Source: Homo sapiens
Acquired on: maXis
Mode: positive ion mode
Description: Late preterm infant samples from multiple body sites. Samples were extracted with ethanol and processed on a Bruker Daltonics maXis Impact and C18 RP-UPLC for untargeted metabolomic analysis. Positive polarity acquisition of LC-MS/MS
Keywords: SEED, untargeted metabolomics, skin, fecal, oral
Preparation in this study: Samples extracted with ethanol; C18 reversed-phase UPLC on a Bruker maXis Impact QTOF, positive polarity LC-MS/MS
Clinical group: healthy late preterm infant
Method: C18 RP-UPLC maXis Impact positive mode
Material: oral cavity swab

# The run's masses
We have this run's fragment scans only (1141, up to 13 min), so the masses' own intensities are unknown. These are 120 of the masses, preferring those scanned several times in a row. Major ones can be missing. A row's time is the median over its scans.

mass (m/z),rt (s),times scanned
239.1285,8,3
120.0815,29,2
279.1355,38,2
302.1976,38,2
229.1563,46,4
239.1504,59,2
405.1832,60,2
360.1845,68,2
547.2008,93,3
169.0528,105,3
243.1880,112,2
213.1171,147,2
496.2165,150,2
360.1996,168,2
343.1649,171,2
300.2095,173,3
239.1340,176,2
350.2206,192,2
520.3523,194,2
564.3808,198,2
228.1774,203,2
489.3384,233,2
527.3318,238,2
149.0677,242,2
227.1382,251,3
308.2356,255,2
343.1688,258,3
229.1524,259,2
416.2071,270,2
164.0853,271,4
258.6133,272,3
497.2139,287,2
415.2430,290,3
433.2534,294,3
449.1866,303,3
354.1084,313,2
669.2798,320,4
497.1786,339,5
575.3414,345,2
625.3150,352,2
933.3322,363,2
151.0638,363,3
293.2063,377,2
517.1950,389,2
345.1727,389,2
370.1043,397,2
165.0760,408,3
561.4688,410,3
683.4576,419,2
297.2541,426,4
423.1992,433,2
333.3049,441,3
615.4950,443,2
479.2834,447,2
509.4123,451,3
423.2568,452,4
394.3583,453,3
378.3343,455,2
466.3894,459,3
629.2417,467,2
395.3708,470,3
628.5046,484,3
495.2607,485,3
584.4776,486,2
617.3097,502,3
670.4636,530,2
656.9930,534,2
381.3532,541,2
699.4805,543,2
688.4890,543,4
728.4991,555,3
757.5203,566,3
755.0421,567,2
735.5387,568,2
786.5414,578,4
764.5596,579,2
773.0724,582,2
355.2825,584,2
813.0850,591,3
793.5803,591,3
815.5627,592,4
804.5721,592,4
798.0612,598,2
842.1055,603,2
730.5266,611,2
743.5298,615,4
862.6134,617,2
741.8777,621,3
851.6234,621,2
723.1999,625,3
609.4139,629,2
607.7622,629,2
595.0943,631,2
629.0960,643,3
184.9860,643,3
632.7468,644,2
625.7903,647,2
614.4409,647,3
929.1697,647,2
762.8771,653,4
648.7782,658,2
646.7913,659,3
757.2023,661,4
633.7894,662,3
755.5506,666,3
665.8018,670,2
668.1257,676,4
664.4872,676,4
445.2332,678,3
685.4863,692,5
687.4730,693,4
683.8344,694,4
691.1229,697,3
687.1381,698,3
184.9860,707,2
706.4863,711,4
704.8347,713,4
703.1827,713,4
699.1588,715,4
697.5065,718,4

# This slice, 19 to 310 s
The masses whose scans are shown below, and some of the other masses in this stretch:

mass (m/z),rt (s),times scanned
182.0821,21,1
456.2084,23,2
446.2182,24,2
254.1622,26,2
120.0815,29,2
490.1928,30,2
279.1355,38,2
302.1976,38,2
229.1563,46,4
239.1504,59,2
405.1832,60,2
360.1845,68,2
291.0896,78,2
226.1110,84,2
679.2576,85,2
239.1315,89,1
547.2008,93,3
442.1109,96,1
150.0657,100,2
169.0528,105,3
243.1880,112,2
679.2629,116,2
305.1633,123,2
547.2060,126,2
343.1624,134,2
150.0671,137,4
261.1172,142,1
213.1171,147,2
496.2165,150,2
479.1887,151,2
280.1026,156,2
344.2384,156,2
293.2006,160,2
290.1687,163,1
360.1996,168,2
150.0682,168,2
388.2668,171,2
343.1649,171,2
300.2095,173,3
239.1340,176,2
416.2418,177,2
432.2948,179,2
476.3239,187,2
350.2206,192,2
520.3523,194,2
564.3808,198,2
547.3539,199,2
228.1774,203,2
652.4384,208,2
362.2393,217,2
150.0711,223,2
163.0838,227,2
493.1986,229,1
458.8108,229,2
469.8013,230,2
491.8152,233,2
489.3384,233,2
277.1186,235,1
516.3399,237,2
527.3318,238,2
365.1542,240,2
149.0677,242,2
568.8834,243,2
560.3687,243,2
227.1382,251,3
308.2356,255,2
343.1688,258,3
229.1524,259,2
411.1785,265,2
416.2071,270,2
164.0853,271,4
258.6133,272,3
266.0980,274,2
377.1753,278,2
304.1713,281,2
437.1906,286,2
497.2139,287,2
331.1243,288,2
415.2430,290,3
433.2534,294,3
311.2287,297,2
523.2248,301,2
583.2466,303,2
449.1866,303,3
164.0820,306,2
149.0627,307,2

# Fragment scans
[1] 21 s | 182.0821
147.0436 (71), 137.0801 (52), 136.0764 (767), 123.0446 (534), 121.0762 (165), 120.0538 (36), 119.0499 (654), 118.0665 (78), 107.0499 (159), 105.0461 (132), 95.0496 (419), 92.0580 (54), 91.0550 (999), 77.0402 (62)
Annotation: [M+H]+, C9H11NO3, NC(Cc1ccc(O)cc1)C(=O)O, Tyrosine [level 2].
Annotated peaks: 77.0402 C6H5+ phenyl; 91.0550 C7H7+ benzyl/tropylium; 95.0496 C6H7O+ (*c1ccc(O)cc1); 107.0499 C7H7O+ hydroxybenzyl; 118.0665 C8H8N+; 119.0499 C8H7O+; 123.0446 C7H7O2+; 136.0764 C8H10NO+ tyrosine immonium; 147.0436 C9H7O2+

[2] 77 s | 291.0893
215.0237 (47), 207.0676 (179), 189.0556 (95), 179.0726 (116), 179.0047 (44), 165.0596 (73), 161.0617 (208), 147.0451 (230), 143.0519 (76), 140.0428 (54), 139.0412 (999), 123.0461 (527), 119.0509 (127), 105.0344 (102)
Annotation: [M+H]+ of C15H14O6, probably epicatechin, Oc1cc(O)c2c(c1)OC(c1ccc(O)c(O)c1)C(O)C2. Likely class: Flavonoids.
Annotated peaks: 105.0344 C7H5O+; 119.0509 C8H7O+; 123.0461 C7H7O2+; 139.0412 C7H7O3+; 143.0519 C10H7O+; 147.0451 C9H7O2+; 161.0617 C10H9O2+; 179.0726 C10H11O3+; 189.0556 C11H9O3+; 207.0676 C11H11O4+
Candidates for C15H14O6 [M+H]+, with the chance of each: epicatechin, Oc1cc(O)c2c(c1)OC(c1ccc(O)c(O)c1)C(O)C2 (82%); none of these (18%)

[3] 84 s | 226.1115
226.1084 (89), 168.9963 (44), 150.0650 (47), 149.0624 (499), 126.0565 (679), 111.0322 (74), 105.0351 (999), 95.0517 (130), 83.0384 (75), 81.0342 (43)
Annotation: Tentative formulas, best first: C8H20NO4S+ 0.39. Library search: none.

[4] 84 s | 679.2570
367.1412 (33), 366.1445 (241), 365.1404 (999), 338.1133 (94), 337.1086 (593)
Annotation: Tentative formulas, best first: C33H43O15+ 0.30; C31H44NaO15+ 0.09. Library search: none.

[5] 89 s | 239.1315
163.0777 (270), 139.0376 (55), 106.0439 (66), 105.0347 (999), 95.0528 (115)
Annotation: Tentative formulas, best first: C13H20ClN2+ 0.10. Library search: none.

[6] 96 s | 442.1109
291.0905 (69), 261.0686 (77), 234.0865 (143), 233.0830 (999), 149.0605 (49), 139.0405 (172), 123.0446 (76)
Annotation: Tentative formulas, best first: C17H20N3O11+ 0.46. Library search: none.

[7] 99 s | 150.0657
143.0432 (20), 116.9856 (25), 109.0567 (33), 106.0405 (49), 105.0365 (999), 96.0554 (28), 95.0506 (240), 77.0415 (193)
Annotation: Likely formula C7H7N3O ([M+H]+, ion C7H8N3O+). Much of the strong signal is not assigned to this ion.

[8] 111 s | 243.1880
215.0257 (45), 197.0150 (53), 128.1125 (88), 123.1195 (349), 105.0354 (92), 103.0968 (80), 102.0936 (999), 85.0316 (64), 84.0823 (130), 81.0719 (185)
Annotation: Small ions: 123.1195 C9H15+, 84.0823 C5H10N+, 81.0719 C6H9+. No formula scored well. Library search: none.

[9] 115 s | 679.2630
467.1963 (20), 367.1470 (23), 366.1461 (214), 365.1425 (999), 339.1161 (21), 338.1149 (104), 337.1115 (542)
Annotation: Tentative formulas, best first: C33H43O15+ 0.29. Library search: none.

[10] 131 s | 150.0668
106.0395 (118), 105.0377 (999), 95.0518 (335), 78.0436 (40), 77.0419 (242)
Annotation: Likely formula C7H7N3O ([M+H]+, ion C7H8N3O+). Much of the strong signal is not assigned to this ion.

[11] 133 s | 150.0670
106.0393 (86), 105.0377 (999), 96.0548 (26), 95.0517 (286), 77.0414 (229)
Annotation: Likely formula C7H7N3O ([M+H]+, ion C7H8N3O+). Much of the strong signal is not assigned to this ion.

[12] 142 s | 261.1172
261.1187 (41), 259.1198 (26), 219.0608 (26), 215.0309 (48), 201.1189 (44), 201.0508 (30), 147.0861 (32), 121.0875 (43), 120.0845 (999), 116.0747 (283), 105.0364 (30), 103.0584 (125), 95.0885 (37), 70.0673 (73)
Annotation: Tentative formulas, best first: C13H17N4S+ 0.52. Under C13H17N4S+: assigned ions: 103.0584 C5H11S+, 70.0673 C4H8N+. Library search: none.

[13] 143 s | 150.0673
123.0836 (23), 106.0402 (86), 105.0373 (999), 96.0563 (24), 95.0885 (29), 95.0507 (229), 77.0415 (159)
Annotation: Likely formula C7H7N3O ([M+H]+, ion C7H8N3O+). Much of the strong signal is not assigned to this ion.

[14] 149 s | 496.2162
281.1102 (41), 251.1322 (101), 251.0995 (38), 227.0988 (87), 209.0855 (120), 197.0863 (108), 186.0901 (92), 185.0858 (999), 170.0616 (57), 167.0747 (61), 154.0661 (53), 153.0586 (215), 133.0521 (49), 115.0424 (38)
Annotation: Tentative formulas, best first: C28H34NO5S+ 0.12. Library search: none.

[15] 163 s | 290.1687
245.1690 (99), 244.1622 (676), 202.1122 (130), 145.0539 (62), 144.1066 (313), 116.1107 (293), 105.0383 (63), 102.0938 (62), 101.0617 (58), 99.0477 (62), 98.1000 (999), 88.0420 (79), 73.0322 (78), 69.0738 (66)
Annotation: Neutral losses: CH2O2 to 244.1622. Small ions: 102.0938 C5H12NO+. No formula scored well. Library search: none.

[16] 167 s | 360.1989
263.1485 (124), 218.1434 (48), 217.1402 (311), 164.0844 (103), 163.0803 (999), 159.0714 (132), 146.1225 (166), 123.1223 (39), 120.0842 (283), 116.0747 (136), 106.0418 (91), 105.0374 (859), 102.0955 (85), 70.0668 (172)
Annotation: Best ion formula, uncertain: C17H30NO7+. This scan alone may not settle the call. Much of the strong signal is not assigned to this ion.

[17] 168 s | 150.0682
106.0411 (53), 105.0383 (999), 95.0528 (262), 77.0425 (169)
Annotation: Best ion formula, uncertain: C7H8N3O+. This scan alone may not settle the call. Much of the strong signal is not assigned to this ion.

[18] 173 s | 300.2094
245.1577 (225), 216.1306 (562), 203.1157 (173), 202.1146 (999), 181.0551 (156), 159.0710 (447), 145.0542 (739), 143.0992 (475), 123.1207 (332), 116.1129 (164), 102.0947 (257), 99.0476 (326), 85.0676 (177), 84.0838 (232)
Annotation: Tentative formulas, best first: C16H31NO2P+ 0.29. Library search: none.

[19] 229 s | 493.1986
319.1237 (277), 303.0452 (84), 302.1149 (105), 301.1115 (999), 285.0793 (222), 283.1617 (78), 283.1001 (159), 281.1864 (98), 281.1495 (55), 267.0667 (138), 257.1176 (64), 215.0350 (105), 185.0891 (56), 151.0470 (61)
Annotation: Tentative formulas, best first: C27H29N2O7+ 0.09. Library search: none.

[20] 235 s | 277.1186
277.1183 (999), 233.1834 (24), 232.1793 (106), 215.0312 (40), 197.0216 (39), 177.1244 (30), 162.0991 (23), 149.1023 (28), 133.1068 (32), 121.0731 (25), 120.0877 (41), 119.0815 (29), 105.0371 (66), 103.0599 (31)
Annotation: Best ion formula, uncertain: C14H17N2O4+. The call may need more than this one scan.

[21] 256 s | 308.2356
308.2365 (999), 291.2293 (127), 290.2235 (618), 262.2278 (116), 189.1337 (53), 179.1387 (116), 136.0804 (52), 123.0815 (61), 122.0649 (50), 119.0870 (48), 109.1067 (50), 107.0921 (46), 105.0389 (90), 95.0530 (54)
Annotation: Tentative formulas, best first: C17H30N3O2+ 0.45. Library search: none.

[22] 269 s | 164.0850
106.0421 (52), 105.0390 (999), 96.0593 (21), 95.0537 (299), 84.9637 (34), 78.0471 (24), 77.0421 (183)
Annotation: Tentative formulas, best first: C5H14N3OS+ 0.19. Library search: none.

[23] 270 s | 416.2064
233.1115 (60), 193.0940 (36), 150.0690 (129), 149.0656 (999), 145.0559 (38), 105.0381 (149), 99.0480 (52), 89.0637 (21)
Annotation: Best ion formula, uncertain: C23H30NO6+. Another ion of the same compound would help confirm this. Much of the strong signal is not assigned to this ion.

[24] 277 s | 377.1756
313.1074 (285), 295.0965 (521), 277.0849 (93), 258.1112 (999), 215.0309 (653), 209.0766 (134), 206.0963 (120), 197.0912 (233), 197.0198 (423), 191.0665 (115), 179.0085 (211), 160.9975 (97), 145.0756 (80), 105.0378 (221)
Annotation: Tentative formulas, best first: C16H29N2O6S+ 0.08. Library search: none.

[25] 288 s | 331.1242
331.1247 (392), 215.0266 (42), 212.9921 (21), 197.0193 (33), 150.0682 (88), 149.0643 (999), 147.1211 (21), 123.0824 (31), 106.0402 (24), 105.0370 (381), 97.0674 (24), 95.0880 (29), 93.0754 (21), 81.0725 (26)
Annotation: Tentative formulas, best first: C16H19N4O2S+ 0.09. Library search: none.

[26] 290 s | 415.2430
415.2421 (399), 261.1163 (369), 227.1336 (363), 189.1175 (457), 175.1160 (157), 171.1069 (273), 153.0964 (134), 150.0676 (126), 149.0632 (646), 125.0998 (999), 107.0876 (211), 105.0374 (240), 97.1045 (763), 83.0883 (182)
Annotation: Best ion formula, uncertain: C23H36NaO5+. Another ion of the same compound would help confirm this. Much of the strong signal is not assigned to this ion.

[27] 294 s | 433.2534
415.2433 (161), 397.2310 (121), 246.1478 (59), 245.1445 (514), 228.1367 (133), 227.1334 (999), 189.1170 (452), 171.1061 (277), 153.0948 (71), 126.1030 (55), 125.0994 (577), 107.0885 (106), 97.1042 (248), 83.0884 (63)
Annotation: Neutral losses: H2O to 415.2433, 2 H2O to 397.2310. No formula scored well. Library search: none.

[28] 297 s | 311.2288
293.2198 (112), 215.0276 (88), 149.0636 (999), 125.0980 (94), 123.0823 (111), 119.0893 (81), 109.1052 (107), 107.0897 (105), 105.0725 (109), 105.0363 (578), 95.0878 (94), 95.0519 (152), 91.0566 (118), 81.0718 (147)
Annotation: Neutral losses: H2O to 293.2198. Small ions: 95.0878 C7H11+, 81.0718 C6H9+. No formula scored well. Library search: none.

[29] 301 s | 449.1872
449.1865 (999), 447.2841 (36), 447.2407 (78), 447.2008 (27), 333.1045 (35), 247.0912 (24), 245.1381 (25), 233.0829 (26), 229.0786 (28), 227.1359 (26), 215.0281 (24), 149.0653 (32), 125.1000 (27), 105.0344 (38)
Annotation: No formula scored well. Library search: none.

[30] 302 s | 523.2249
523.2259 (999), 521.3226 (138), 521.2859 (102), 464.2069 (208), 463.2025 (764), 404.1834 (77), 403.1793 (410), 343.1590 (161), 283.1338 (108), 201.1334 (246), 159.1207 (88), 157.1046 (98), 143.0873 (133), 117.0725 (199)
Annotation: Neutral losses: C2H4O2 to 463.2025, C6H12O6 to 343.1590. No formula scored well. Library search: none.

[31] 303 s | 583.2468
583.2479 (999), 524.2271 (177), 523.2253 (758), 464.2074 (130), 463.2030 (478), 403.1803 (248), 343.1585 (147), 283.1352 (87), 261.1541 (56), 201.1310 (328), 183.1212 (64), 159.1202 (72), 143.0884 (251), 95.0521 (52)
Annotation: Best ion formula, uncertain: C28H39O13+. This scan alone may not settle the call.
Annotated peaks: 201.1310 C14H17O+; 283.1352 C18H19O3+; 403.1803 C22H27O7+; 463.2030 C24H31O9+; 523.2253 C26H35O11+; 583.2479 precursor

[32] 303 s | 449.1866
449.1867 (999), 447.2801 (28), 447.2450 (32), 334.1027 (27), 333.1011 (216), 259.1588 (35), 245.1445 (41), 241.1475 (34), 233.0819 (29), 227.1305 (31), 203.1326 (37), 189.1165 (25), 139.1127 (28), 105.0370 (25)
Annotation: No formula scored well. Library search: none.

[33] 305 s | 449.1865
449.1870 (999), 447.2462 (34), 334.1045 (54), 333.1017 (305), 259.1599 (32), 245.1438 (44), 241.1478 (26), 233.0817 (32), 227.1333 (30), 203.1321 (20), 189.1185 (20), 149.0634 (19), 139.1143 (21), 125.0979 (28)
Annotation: Small ions: 139.1143 C9H15O+. No formula scored well. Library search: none.

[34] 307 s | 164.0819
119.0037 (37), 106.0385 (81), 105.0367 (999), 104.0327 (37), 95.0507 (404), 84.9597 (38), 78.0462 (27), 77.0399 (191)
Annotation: Best ion formula, uncertain: C8H10N3O+. Much of the strong signal is not assigned to this ion.

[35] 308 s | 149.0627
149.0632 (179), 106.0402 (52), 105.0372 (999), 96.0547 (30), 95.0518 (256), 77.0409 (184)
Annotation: Tentative formulas, best first: C6H13O2S+ 0.13. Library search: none.

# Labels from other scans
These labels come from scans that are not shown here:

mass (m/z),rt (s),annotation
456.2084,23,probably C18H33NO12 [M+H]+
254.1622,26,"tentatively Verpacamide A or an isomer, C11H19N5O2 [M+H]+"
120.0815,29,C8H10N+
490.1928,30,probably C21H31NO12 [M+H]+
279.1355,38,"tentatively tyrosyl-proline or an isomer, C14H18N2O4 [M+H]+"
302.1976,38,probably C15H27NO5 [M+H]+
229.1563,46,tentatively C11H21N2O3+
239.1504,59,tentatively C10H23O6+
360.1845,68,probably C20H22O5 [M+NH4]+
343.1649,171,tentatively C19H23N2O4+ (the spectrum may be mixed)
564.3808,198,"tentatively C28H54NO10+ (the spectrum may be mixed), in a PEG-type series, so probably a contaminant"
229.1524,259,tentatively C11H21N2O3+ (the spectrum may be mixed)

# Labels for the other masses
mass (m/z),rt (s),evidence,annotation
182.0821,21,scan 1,"putatively Tyrosine, C9H11NO3 [M+H]+"
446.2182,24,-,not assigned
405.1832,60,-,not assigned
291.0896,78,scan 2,"likely epicatechin, C15H14O6 [M+H]+"
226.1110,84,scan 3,not assigned
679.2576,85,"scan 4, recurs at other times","not assigned (perhaps background, or a peak's tail)"
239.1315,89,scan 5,not assigned
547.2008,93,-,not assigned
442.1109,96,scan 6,not assigned
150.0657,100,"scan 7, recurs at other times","probably C7H7N3O [M+H]+ (the spectrum may be mixed) (perhaps background, or a peak's tail)"
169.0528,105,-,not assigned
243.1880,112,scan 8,not assigned
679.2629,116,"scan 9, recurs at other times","not assigned (perhaps background, or a peak's tail)"
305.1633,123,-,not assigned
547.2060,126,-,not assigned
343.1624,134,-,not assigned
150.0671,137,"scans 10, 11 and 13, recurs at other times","probably C7H7N3O [M+H]+ (the spectrum may be mixed) (perhaps background, or a peak's tail)"
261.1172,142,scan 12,not assigned
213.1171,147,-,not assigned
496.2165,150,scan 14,not assigned
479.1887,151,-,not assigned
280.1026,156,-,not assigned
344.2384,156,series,"likely a PEG-type polymer or detergent, one of a series 44.026 Da apart in neutral mass"
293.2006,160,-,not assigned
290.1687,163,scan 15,not assigned
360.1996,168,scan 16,tentatively C17H30NO7+ (the spectrum may be mixed)
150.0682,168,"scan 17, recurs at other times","tentatively C7H8N3O+ (the spectrum may be mixed) (perhaps background, or a peak's tail)"
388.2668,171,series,"likely a PEG-type polymer or detergent, one of a series 44.026 Da apart in neutral mass"
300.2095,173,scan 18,not assigned
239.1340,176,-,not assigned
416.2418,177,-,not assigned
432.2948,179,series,"likely a PEG-type polymer or detergent, one of a series 44.026 Da apart in neutral mass"
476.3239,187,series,"likely a PEG-type polymer or detergent, one of a series 44.026 Da apart in neutral mass"
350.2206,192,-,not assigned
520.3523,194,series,"likely a PEG-type polymer or detergent, one of a series 44.026 Da apart in neutral mass"
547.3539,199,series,"likely a PEG-type polymer or detergent, one of a series 44.026 Da apart in neutral mass"
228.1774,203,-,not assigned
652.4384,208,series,"likely a PEG-type polymer or detergent, one of a series 44.026 Da apart in neutral mass"
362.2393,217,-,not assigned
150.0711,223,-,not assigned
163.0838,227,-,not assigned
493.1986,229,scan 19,not assigned
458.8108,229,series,"likely a PEG-type polymer or detergent, one of a series 44.026 Da apart in neutral mass"
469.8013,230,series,"likely a PEG-type polymer or detergent, one of a series 44.026 Da apart in neutral mass"
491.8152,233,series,"likely a PEG-type polymer or detergent, one of a series 44.026 Da apart in neutral mass"
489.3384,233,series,"likely a PEG-type polymer or detergent, one of a series 44.026 Da apart in neutral mass"
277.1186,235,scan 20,tentatively C14H17N2O4+
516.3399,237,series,"likely a PEG-type polymer or detergent, one of a series 44.026 Da apart in neutral mass"
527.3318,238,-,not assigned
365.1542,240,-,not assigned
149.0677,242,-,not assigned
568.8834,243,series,"likely a PEG-type polymer or detergent, one of a series 44.026 Da apart in neutral mass"
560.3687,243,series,"likely a PEG-type polymer or detergent, one of a series 44.026 Da apart in neutral mass"
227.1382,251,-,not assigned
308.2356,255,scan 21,not assigned
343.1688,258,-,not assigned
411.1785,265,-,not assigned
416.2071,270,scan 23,tentatively C23H30NO6+ (the spectrum may be mixed)
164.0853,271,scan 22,not assigned
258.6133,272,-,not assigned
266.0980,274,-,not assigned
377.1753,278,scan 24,not assigned
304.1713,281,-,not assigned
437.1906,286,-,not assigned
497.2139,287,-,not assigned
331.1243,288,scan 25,not assigned
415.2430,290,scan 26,tentatively C23H36NaO5+ (the spectrum may be mixed)
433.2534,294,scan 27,not assigned
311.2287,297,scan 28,not assigned
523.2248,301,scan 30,not assigned
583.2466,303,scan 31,tentatively C28H39O13+
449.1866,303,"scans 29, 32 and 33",not assigned
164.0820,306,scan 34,tentatively C8H10N3O+ (the spectrum may be mixed)
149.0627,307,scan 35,not assigned